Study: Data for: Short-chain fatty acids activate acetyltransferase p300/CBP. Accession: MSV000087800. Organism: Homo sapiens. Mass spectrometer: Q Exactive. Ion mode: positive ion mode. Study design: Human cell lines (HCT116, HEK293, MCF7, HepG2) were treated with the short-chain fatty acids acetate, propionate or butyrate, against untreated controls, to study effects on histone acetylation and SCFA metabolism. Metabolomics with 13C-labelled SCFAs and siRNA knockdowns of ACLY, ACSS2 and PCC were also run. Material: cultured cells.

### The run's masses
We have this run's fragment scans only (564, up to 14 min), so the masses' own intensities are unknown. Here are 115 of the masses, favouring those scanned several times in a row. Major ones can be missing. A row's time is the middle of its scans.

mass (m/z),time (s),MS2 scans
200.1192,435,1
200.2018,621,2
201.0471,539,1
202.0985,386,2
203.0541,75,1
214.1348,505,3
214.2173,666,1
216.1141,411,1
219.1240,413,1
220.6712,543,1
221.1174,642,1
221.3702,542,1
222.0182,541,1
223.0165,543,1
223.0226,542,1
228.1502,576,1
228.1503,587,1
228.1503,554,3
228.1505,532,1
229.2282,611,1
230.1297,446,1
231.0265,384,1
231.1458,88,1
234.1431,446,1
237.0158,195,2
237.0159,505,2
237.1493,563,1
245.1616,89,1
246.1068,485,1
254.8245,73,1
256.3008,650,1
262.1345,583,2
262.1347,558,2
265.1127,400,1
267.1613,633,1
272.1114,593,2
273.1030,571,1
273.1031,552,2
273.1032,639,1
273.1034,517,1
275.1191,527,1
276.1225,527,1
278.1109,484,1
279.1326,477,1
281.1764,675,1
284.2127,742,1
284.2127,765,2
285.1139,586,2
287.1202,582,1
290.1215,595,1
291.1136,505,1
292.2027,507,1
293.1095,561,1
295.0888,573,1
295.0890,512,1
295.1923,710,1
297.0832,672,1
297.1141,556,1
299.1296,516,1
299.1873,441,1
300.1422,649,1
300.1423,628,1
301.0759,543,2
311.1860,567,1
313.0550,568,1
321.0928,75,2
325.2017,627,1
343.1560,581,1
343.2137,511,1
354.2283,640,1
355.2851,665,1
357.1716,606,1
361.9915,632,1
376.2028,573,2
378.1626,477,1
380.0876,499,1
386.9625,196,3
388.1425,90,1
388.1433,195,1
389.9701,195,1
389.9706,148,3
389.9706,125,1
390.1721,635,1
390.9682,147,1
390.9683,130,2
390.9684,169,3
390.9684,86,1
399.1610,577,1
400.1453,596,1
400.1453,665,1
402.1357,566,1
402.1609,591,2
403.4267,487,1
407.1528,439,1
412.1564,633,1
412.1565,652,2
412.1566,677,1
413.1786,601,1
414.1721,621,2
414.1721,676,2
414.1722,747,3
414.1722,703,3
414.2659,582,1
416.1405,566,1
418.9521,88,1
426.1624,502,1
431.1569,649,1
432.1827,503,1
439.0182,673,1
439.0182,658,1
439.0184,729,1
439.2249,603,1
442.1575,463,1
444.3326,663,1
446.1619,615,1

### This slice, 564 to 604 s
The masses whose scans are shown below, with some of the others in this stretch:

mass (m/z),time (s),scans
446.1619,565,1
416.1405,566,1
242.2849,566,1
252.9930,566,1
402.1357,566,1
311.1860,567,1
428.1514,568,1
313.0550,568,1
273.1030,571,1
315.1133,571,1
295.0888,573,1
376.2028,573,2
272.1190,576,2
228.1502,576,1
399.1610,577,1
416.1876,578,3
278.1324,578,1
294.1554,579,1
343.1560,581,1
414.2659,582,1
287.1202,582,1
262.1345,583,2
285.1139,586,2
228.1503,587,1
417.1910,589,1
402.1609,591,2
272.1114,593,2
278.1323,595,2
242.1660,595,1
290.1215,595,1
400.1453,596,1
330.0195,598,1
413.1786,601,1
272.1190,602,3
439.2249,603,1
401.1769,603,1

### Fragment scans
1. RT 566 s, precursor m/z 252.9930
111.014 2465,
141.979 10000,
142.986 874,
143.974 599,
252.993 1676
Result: Tentatively 2-(pyridin-2-yltrisulfanyl)pyridine, c1ccc(SSSc2ccccn2)nc1 (C10H8N2S3, [M+H]+). Likely class: Pyridines and derivatives.
Chance of each structure for C10H8N2S3 [M+H]+:
  2-(pyridin-2-yltrisulfanyl)pyridine, c1ccc(SSSc2ccccn2)nc1: 52%
  3-(pyridin-3-yltrisulfanyl)pyridine, c1cncc(SSSc2cccnc2)c1: 4%
  4-(pyridin-4-yltrisulfanyl)pyridine, c1cc(SSSc2ccncc2)ccn1: 3%
  something else: 41%
Annotated peaks:
  m/z 111.014 C5H5NS+•
  m/z 141.979 C5H4NS2+ (C5H5NS lost)
  m/z 252.993 C10H9N2S3+ precursor

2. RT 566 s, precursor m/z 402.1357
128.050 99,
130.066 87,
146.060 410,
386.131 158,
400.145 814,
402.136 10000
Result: Small ions: 130.066 C9H8N+, 128.050 C9H6N+.

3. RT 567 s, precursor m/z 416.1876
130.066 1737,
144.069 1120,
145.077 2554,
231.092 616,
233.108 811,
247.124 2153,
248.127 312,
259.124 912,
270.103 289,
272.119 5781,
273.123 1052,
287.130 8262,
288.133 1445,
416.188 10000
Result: Small ions: 145.077 C9H9N2+, 130.066 C9H8N+.

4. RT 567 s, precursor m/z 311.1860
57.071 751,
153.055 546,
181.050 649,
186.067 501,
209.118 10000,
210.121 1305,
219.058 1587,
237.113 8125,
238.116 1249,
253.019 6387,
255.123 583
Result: Likely formula C17H26O5 ([M+H]+, ion C17H27O5+). A better scan would help confirm this.
Annotated peaks:
  m/z 57.071 C4H9+
  m/z 153.055 C8H9O3+ (C9H18O2 lost)
  m/z 181.050 C9H9O4+ (C8H18O lost)
  m/z 209.118 C12H17O3+ (C5H10O2 lost)
  m/z 237.113 C13H17O4+ (C4H10O lost)
  m/z 255.123 C13H19O5+ (C4H8 lost)

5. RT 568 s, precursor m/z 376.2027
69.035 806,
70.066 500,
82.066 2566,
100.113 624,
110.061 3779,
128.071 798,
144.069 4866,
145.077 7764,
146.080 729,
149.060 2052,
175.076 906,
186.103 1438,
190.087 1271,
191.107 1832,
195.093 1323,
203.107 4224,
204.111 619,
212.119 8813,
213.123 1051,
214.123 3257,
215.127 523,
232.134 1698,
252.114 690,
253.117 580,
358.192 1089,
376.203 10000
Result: Ranked ion formulas (unconfirmed): C23H26N3O2+, score 0.51; C15H30N5O4S+, score 0.49. If right, neutral C23H25N3O2, [M+H]+. Assuming C23H26N3O2+: fragment formulas: 358.192 C23H24N3O+, 252.114 C15H14N3O+, 232.134 C14H18NO2+, 214.123 C14H16NO+, 212.119 C13H14N3+, 203.107 C13H15O2+, 195.093 C13H11N2+, 191.107 C12H15O2+, 190.087 C11H12NO2+, 186.103 C11H12N3+, 175.076 C11H11O2+, 149.060 C9H9O2+, 145.077 C9H9N2+, 128.071 C6H10NO2+, 110.061 C6H8NO+, 100.113 C6H14N+, 82.066 C5H8N+, 70.066 C4H8N+, 69.035 C4H5O+. Mass differences fit H2O to 358.192.

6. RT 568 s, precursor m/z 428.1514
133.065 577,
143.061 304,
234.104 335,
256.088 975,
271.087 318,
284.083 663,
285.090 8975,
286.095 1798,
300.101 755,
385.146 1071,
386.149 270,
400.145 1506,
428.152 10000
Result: Mass differences fit HNCO to 385.146.

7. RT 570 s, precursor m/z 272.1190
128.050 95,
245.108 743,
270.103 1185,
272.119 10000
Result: Likely formula C18H13N3 ([M+H]+, ion C18H14N3+).

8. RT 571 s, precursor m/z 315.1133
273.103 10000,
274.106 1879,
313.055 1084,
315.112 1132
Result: Ranked ion formulas (unconfirmed): C20H15N2O2+, score 0.21. Mass differences fit C2H2O to 273.103.

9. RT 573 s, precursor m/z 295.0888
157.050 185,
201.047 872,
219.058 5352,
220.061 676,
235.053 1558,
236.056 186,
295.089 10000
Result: [M+H]+ of C18H15O2P, probably O=P(Oc1ccccc1)(c1ccccc1)c1ccccc1. Likely class: Benzene and substituted derivatives.
Chance of each structure for C18H15O2P [M+H]+:
  O=P(Oc1ccccc1)(c1ccccc1)c1ccccc1: 74%
  something else: 26%
Annotated peaks:
  m/z 219.058 C12H12O2P+ (C6H4 lost)
  m/z 295.089 C18H16O2P+ precursor

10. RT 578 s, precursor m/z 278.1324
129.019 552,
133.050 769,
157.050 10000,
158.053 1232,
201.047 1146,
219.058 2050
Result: [M+H]+ of C12H20O7, probably Triethyl citrate, CCOC(=O)CC(O)(CC(=O)OCC)C(=O)OCC. Likely class: Carboxylic acids and derivatives. The selected precursor is its M+1 isotope peak.

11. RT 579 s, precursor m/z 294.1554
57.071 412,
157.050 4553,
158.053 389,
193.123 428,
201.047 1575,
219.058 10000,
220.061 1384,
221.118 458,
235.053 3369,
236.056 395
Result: Composition C12H24NO7+; not identified further. Some main peaks are unassigned, so the spectrum may be mixed.

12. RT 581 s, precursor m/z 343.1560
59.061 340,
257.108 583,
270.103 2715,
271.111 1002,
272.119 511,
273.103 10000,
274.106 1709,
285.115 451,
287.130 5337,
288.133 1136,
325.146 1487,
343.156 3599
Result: Ranked ion formulas (unconfirmed): C18H25ClN2NaO+, score 0.14; C21H19N4O+, score 0.09. Mass differences fit H2O to 325.146.

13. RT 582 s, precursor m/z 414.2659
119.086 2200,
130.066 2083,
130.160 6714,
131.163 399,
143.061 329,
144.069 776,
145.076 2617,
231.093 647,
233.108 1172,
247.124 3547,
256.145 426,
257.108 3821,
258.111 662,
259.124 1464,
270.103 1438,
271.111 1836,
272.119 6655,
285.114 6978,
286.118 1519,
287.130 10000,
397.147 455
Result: Small ions: 145.076 C9H9N2+, 130.160 C8H20N+, 130.066 C9H8N+, 119.086 C9H11+.

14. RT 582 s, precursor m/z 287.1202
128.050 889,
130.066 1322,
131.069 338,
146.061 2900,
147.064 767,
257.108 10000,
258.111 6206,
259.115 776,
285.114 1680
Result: Small ions: 130.066 C9H8N+, 128.050 C9H6N+.

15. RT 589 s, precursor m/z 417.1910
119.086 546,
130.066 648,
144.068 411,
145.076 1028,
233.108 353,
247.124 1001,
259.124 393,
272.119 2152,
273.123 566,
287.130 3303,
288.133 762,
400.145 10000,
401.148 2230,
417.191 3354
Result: Small ions: 145.076 C9H9N2+, 130.066 C9H8N+, 119.086 C9H11+.

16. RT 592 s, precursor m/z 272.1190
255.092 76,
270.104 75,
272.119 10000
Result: Likely formula C18H13N3 ([M+H]+, ion C18H14N3+).
Chance of each structure for C18H13N3 [M+H]+:
  N-pyridin-3-ylacridin-9-amine, c1cncc(Nc2c3ccccc3nc3ccccc23)c1: 4%
  c1ccc2c(c1)CCc1c-2[nH]c2nc3ccccc3nc12: 4%
  c1ccc2c(c1)Nc1cccc3c1N2c1ccccc1N3: 4%
  something else: 88%
Annotated peaks:
  m/z 255.092 C18H11N2+ (NH3 lost)
  m/z 272.119 C18H14N3+ precursor

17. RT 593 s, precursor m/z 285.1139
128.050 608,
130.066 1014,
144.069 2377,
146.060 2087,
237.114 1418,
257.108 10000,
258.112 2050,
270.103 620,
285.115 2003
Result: Ion formula probably C18H13N4+.

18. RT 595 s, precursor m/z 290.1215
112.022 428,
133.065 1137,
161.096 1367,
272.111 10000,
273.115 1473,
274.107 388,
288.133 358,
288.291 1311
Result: Ion formula probably C16H20NO2S+. Another ion of the same compound would help confirm this.
Annotated peaks:
  m/z 112.022 C5H6NS+ (C11H14O2 lost)
  m/z 133.065 C9H9O+ (C7H11NOS lost)
  m/z 161.096 C11H13O+ (C5H7NOS lost)
  m/z 272.111 C16H18NOS+ (H2O lost)

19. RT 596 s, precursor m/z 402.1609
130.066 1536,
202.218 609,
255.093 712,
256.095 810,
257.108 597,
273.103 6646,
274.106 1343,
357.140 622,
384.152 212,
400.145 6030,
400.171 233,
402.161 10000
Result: Ranked ion formulas (unconfirmed): C27H20N3O+, score 0.25. Small ions: 130.066 C9H8N+.

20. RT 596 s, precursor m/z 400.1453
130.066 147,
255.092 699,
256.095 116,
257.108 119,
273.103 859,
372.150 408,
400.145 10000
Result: Ranked ion formulas (unconfirmed): C27H18N3O+, score 0.24. Mass differences fit CO to 372.150. Small ions: 130.066 C9H8N+.

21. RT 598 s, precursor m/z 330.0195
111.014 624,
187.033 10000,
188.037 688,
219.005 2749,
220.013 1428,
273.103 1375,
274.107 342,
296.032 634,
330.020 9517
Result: Ion formula probably C15H12N3S3+.
Annotated peaks:
  m/z 187.033 C10H7N2S+ (C5H5NS2 lost)
  m/z 219.005 C10H7N2S2+ (C5H5NS lost)
  m/z 220.013 C10H8N2S2+•
  m/z 296.032 C15H10N3S2+ (H2S lost)
  m/z 330.020 C15H12N3S3+ precursor

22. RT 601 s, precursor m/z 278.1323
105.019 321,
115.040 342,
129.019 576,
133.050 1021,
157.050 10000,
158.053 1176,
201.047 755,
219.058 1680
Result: [M+H]+ of C12H20O7, probably Triethyl citrate, CCOC(=O)CC(O)(CC(=O)OCC)C(=O)OCC. The selected precursor is its M+1 isotope peak.

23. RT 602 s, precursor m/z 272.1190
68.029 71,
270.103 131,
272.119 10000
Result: Ion formula probably C18H14N3+.

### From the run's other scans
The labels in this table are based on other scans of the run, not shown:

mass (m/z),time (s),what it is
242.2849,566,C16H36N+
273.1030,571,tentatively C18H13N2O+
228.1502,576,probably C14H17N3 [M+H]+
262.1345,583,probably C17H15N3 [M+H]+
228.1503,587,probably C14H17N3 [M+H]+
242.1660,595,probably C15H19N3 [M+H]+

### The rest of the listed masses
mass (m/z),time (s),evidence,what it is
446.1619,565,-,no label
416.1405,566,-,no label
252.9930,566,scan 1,"tentatively 2-(pyridin-2-yltrisulfanyl)pyridine, C10H8N2S3 [M+H]+"
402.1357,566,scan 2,no label
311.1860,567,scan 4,probably C17H26O5 [M+H]+
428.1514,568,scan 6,no label
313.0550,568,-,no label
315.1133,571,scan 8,no label
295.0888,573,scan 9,"likely O=P(Oc1ccccc1)(c1ccccc1)c1ccccc1, C18H15O2P [M+H]+, usually a lab contaminant"
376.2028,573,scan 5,no label
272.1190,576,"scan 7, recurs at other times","probably C18H13N3 [M+H]+ (perhaps background, or a peak's tail)"
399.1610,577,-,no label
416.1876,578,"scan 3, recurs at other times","no label (perhaps background, or a peak's tail)"
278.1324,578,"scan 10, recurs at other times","perhaps an isotope peak of C12H21O7+ (perhaps background, or a peak's tail)"
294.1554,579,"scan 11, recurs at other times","probably C12H24NO7+ (the spectrum may be mixed) (perhaps background, or a peak's tail)"
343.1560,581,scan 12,no label
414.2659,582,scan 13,no label
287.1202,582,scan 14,no label
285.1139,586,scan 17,tentatively C18H13N4+
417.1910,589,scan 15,no label
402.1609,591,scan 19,no label
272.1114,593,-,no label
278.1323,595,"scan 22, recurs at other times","perhaps an isotope peak of C12H21O7+ (perhaps background, or a peak's tail)"
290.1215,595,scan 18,tentatively C16H20NO2S+
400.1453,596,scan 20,no label
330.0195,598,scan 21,tentatively C15H12N3S3+
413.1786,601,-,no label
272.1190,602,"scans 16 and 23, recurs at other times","probably C18H13N3 [M+H]+ (perhaps background, or a peak's tail)"
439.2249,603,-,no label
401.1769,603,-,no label